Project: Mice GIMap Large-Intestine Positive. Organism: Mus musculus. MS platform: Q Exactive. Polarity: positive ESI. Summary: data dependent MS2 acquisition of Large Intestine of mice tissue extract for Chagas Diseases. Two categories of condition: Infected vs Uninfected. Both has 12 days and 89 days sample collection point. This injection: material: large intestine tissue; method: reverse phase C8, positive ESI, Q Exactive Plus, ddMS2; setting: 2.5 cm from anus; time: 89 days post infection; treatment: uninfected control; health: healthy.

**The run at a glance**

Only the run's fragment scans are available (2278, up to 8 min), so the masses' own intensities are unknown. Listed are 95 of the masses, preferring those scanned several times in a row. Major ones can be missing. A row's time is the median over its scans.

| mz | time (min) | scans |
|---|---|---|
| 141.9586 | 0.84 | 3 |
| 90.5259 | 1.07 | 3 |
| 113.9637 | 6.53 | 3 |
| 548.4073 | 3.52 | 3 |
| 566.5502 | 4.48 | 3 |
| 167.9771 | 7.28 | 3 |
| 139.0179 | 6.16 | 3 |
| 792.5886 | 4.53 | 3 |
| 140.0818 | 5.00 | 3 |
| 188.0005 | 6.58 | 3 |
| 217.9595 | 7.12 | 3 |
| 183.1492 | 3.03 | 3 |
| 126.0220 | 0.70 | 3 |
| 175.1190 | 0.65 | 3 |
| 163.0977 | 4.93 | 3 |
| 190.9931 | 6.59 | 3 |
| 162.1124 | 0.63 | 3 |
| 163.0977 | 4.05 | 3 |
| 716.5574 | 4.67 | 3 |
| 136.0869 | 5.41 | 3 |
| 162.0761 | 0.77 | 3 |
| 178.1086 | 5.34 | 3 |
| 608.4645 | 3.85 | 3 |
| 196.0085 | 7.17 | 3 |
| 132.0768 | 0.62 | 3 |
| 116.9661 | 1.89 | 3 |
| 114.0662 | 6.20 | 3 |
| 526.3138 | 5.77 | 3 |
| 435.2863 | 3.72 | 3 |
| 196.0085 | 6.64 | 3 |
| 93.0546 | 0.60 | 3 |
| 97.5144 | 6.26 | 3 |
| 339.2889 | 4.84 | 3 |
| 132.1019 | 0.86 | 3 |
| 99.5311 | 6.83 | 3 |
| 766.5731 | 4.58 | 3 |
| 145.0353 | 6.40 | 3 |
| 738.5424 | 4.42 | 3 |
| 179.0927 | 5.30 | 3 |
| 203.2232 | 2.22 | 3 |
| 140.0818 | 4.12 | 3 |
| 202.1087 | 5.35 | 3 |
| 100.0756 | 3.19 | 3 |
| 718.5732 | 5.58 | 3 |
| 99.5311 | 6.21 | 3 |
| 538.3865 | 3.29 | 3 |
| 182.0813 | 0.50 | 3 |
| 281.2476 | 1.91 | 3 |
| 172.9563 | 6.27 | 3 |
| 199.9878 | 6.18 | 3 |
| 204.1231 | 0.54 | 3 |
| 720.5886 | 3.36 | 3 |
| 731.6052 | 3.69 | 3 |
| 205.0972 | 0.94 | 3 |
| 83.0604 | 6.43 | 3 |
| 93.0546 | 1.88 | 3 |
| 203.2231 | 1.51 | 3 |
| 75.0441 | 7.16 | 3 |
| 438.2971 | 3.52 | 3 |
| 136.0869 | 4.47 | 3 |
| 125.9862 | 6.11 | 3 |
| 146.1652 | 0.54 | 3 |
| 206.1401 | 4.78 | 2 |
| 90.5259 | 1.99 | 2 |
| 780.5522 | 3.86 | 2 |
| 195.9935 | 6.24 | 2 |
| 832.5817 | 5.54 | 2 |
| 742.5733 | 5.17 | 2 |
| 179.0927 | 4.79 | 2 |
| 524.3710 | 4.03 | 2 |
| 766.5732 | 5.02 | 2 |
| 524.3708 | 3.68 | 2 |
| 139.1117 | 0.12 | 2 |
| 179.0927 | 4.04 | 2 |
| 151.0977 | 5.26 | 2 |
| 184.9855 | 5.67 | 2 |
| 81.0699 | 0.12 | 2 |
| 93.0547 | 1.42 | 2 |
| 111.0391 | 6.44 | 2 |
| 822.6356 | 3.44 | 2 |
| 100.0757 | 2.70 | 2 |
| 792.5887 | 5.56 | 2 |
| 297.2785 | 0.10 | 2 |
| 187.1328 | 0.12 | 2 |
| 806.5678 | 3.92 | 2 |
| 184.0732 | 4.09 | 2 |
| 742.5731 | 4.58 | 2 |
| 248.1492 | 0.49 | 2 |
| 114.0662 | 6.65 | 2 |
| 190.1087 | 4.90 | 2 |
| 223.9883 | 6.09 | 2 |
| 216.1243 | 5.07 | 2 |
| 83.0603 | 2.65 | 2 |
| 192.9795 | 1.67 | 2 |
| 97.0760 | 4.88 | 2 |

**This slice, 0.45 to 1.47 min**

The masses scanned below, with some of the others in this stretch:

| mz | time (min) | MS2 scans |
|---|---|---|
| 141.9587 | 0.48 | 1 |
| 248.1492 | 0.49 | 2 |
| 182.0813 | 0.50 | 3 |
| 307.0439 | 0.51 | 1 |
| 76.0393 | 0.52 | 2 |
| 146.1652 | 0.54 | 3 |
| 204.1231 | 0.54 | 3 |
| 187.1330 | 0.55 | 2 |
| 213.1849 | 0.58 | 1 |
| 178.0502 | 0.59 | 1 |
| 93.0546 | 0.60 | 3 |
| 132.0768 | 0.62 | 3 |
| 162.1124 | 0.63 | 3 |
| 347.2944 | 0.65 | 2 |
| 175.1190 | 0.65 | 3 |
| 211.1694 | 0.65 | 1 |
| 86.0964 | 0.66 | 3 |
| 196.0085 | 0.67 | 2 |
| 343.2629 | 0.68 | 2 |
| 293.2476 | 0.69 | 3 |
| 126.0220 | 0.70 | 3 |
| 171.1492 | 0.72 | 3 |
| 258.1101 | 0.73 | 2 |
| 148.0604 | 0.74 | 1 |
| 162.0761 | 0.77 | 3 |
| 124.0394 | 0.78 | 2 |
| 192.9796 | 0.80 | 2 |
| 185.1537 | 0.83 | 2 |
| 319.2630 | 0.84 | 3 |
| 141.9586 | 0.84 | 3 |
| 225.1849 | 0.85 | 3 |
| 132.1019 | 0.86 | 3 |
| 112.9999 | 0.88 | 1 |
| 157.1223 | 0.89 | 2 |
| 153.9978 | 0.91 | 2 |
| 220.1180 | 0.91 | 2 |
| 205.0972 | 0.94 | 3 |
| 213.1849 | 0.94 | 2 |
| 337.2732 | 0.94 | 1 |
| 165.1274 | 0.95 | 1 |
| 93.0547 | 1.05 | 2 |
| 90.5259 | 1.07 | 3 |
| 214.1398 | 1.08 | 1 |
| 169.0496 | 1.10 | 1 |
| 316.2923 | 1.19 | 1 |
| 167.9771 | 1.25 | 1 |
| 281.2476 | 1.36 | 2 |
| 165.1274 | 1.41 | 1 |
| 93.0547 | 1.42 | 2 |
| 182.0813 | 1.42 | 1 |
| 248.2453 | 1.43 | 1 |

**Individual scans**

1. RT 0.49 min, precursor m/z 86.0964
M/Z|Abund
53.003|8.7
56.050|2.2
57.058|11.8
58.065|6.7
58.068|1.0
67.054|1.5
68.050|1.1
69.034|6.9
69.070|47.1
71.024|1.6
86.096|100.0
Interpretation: Losses from the precursor: NH3 to 69.070, C2H4 to 58.065. C5H12N+; most likely C5H11N as [M+H]+. No structure assigned.
Candidates for C5H11N [M+H]+, with the chance of each: pentan-2-imine, CCCC(C)=N (11%); Piperidine, C1CCNCC1 (10%); other (79%)

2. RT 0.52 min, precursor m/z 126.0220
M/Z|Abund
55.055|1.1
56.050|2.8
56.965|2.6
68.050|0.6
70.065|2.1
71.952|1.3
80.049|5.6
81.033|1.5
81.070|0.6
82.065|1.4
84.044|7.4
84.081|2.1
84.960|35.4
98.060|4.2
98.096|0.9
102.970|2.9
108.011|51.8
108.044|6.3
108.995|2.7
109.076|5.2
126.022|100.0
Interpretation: Losses from the precursor: H2O to 108.011. C2H7NO3S, seen as [M+H]+; assigned to Taurine, NCCS(=O)(=O)O.

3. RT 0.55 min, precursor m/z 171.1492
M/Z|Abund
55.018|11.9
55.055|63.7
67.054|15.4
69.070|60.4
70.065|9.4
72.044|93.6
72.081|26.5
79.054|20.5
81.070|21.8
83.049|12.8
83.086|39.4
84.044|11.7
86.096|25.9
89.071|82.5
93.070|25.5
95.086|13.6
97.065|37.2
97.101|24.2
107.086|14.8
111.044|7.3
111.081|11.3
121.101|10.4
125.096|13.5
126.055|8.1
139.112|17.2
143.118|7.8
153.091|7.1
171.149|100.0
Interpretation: C9H19N2O+; most likely C9H18N2O as [M+H]+. No structure assigned.
Candidates for C9H18N2O [M+H]+, with the chance of each: 3-Cyclohexyl-1,1-dimethylurea, CN(C)C(=O)NC1CCCCC1 (25%); other (75%)

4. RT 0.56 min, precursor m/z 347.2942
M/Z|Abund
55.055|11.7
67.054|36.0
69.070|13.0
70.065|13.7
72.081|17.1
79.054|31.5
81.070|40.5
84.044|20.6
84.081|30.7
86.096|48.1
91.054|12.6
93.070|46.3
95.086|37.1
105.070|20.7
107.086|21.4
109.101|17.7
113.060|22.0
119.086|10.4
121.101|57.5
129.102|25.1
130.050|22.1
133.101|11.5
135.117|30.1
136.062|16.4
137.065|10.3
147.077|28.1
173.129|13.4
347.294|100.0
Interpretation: Small ions: 121.101 C9H13+, 95.086 C7H11+, 93.070 C7H9+, 86.096 C5H12N+, 81.070 C6H9+. Formula: undetermined. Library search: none.

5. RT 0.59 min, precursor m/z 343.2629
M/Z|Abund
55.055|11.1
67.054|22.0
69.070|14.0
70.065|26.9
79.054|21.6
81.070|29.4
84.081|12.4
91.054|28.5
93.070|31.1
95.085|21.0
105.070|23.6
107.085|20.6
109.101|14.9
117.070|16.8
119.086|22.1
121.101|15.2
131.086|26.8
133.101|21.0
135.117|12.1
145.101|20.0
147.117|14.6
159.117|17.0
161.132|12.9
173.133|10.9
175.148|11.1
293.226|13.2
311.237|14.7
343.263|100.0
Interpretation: Losses from the precursor: CH4O to 311.237. Small ions: 131.086 C10H11+, 93.070 C7H9+, 91.054 C7H7+, 81.070 C6H9+, 70.065 C4H8N+. Formula: undetermined. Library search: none.

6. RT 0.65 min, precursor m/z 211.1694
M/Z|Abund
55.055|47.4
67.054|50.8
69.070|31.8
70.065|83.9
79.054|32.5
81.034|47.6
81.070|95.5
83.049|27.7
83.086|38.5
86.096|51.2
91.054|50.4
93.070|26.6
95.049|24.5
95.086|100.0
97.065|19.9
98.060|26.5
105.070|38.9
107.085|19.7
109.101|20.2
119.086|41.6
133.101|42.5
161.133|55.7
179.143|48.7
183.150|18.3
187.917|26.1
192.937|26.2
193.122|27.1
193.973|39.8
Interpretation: Losses from the precursor: CH4O to 179.143. Small ions: 95.086 C7H11+, 81.070 C6H9+, 81.034 C5H5O+, 67.054 C5H7+, 55.055 C4H7+. Formula: undetermined. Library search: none.

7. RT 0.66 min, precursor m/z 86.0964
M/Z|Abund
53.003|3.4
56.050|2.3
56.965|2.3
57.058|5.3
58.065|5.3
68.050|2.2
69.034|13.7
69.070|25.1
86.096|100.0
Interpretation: Losses from the precursor: NH3 to 69.070, C2H4 to 58.065. C5H12N+; most likely C5H11N as [M+H]+. No structure assigned.
Candidates for C5H11N [M+H]+, with the chance of each: pentan-2-imine, CCCC(C)=N (11%); Piperidine, C1CCNCC1 (10%); other (79%)

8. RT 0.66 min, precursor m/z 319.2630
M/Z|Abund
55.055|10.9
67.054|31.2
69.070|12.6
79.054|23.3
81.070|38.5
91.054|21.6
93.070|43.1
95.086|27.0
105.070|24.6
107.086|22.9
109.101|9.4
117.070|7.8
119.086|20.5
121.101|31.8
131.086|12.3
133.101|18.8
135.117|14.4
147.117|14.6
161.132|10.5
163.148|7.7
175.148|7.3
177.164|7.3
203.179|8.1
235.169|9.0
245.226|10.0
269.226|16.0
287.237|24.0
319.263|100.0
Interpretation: Losses from the precursor: CH4O to 287.237. Assigned product ions: 121.101 C9H13+, 93.070 C7H9+, 81.070 C6H9+, 67.054 C5H7+. Tentatively the lipid FA 20:3;O methyl ester (C21H36O3, [M+H-H2O]+).

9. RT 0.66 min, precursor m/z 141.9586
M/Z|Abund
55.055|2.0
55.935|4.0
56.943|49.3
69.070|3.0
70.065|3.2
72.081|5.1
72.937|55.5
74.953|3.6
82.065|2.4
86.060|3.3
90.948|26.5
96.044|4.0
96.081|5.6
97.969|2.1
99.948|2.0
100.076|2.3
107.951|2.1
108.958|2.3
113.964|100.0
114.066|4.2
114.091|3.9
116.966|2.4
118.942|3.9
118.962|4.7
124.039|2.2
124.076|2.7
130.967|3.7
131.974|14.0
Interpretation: Likely inorganic or metal-containing ion.

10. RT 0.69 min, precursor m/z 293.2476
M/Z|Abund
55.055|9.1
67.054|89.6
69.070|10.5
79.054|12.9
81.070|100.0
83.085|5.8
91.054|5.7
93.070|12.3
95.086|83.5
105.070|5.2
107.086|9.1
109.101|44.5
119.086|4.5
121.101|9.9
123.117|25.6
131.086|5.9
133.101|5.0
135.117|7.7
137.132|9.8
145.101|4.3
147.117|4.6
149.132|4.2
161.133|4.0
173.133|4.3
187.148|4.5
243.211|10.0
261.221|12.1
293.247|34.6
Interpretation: Losses from the precursor: CH4O to 261.221. Tentatively the lipid FA 18:3 methyl ester (C19H32O2, [M+H]+).

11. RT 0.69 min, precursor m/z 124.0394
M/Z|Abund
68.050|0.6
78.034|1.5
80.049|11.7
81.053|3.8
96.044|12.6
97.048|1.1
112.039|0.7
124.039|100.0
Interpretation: Losses from the precursor: CO to 96.044, CO2 to 80.049, CH2O2 to 78.034. Assigned product ions: 96.044 C5H6NO+, 80.049 C5H6N+, 78.034 C5H4N+. Likely nicotinic acid, O=C(O)c1cccnc1 or a close isomer (C6H5NO2, [M+H]+). Class: Pyridines and derivatives.
Candidates for C6H5NO2 [M+H]+, with the chance of each: nicotinic acid, O=C(O)c1cccnc1 (37%); Isonicotinic acid, O=C(O)c1ccncc1 (7%); 1,4-dihydrofuro[3,4-b]pyrrol-6-one, O=C1OCc2cc[nH]c21 (3%); other (53%)

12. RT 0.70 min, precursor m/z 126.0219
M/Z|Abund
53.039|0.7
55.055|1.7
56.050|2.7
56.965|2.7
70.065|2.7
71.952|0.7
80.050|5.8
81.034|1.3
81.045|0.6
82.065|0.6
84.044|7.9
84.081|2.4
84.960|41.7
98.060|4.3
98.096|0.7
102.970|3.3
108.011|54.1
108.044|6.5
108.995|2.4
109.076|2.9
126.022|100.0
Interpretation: Losses from the precursor: H2O to 108.011. C2H7NO3S, seen as [M+H]+; assigned to Taurine, NCCS(=O)(=O)O.

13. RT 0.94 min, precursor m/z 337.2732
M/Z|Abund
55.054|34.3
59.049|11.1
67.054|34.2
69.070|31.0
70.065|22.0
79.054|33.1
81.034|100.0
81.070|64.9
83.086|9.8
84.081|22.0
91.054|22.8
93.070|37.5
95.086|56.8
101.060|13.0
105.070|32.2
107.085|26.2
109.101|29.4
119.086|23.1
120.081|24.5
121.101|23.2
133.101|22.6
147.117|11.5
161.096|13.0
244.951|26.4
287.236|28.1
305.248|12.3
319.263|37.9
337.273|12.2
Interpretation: Assigned product ions: 319.263 C21H35O2+, 95.086 C7H11+, 81.070 C6H9+, 81.034 C5H5O+. The ion is best explained as C21H37O3+.

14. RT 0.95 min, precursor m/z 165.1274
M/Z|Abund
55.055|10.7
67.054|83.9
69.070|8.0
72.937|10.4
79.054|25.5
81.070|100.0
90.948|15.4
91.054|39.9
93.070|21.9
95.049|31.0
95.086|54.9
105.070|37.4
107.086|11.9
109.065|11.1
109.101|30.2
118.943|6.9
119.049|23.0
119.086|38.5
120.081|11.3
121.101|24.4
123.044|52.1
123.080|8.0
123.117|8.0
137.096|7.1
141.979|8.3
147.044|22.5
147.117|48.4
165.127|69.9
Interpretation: Fragments: 95.086 C7H11+, 81.070 C6H9+, 67.054 C5H7+. The ion is best explained as C11H17O+.

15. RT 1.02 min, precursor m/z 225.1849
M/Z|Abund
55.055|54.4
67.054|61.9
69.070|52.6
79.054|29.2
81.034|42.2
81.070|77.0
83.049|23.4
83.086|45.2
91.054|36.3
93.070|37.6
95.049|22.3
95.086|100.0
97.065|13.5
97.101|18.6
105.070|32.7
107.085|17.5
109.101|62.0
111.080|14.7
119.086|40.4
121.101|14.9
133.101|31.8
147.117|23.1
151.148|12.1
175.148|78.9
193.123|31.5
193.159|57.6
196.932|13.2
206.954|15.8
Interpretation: Assigned ions: 175.148 C13H19+, 95.086 C7H11+. The ion is C14H25O2+. Class: Fatty Acyls.

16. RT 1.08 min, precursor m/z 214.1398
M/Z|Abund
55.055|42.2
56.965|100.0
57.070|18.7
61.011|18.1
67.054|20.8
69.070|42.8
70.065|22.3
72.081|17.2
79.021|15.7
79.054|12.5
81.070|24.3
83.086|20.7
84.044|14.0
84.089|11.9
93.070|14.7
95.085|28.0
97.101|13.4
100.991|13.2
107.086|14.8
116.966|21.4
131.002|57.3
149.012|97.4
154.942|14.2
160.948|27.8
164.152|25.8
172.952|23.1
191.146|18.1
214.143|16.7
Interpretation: Small ions: 72.081 C4H10N+, 57.070 C4H9+. Formula: undetermined. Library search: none.

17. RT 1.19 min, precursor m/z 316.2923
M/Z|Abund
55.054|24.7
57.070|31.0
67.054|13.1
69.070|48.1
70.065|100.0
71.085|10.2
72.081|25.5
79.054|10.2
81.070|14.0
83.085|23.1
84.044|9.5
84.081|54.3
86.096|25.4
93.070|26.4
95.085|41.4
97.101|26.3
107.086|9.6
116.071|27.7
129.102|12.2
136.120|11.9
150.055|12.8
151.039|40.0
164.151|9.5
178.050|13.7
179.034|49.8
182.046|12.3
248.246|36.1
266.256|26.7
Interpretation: Small ions: 95.085 C7H11+, 84.081 C5H10N+, 70.065 C4H8N+, 69.070 C5H9+, 57.070 C4H9+. Formula: undetermined. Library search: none.

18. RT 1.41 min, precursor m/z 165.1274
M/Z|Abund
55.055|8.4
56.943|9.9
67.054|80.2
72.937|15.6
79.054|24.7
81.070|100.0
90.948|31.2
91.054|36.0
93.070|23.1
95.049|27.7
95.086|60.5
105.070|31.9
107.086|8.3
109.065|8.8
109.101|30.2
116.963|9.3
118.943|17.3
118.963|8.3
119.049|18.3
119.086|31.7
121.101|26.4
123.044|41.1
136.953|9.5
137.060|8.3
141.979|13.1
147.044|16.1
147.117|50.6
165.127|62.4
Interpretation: The ion is C11H17O+.

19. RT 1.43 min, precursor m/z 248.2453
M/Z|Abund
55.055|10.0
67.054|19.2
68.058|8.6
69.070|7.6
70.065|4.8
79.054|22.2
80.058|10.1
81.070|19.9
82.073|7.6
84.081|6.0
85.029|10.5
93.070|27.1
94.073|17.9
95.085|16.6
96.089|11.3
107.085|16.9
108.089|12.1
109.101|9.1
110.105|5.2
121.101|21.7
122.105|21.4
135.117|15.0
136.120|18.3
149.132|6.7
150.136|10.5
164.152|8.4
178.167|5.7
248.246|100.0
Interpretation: Formula: undetermined. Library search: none.

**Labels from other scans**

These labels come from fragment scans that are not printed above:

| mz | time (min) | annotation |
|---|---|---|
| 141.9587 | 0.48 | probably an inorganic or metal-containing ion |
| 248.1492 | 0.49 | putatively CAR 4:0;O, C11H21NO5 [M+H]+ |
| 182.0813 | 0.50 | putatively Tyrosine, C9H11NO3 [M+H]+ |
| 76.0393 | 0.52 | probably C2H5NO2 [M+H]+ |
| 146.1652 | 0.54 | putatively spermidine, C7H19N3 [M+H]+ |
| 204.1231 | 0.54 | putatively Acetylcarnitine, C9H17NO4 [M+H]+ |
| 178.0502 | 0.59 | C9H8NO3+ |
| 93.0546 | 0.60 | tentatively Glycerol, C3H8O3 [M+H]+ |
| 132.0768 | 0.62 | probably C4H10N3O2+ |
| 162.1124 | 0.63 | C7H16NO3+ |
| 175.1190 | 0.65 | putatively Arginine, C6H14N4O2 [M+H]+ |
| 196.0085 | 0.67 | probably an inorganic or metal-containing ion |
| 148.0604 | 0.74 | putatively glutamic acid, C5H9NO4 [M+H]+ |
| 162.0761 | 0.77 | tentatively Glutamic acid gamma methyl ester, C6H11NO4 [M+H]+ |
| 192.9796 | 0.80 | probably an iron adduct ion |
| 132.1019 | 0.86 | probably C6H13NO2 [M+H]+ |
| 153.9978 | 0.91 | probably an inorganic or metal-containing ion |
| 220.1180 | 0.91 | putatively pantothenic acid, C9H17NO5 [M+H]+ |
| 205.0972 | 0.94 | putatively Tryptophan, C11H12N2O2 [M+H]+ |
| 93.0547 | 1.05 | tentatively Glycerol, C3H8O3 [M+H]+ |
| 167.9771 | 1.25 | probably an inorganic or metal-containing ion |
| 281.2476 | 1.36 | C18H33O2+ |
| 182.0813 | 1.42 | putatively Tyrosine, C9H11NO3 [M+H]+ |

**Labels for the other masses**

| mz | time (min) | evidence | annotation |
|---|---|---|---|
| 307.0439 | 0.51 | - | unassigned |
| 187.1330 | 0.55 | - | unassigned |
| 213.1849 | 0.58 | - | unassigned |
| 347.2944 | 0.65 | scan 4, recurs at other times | unassigned (perhaps background, or a peak's tail) |
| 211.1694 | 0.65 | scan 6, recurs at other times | unassigned (perhaps background, or a peak's tail) |
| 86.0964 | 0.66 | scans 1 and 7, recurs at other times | probably C5H11N [M+H]+ (perhaps background, or a peak's tail) |
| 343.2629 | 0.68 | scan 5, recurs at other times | unassigned (perhaps background, or a peak's tail) |
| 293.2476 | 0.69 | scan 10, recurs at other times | tentatively FA 18:3 methyl ester, C19H32O2 [M+H]+ (perhaps background, or a peak's tail) |
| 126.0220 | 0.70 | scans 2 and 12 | likely Taurine, C2H7NO3S [M+H]+ |
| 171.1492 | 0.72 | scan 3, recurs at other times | probably C9H18N2O [M+H]+ (perhaps background, or a peak's tail) |
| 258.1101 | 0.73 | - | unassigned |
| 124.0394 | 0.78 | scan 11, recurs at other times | likely nicotinic acid or an isomer, C6H5NO2 [M+H]+ (perhaps background, or a peak's tail) |
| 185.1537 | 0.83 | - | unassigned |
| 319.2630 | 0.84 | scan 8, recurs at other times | tentatively FA 20:3;O methyl ester, C21H36O3 [M+H-H2O]+ (perhaps background, or a peak's tail) |
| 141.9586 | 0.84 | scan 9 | probably an inorganic or metal-containing ion |
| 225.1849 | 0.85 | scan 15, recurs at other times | C14H25O2+ (perhaps background, or a peak's tail) |
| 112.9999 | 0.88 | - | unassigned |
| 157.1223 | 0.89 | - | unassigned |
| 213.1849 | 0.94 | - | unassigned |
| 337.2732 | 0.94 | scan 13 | C21H37O3+ |
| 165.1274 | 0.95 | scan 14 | C11H17O+ |
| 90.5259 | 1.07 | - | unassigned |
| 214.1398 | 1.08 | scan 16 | unassigned |
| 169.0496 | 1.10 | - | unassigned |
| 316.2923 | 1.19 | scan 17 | unassigned |
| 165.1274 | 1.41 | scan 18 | C11H17O+ |
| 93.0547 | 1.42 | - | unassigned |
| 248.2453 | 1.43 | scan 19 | unassigned |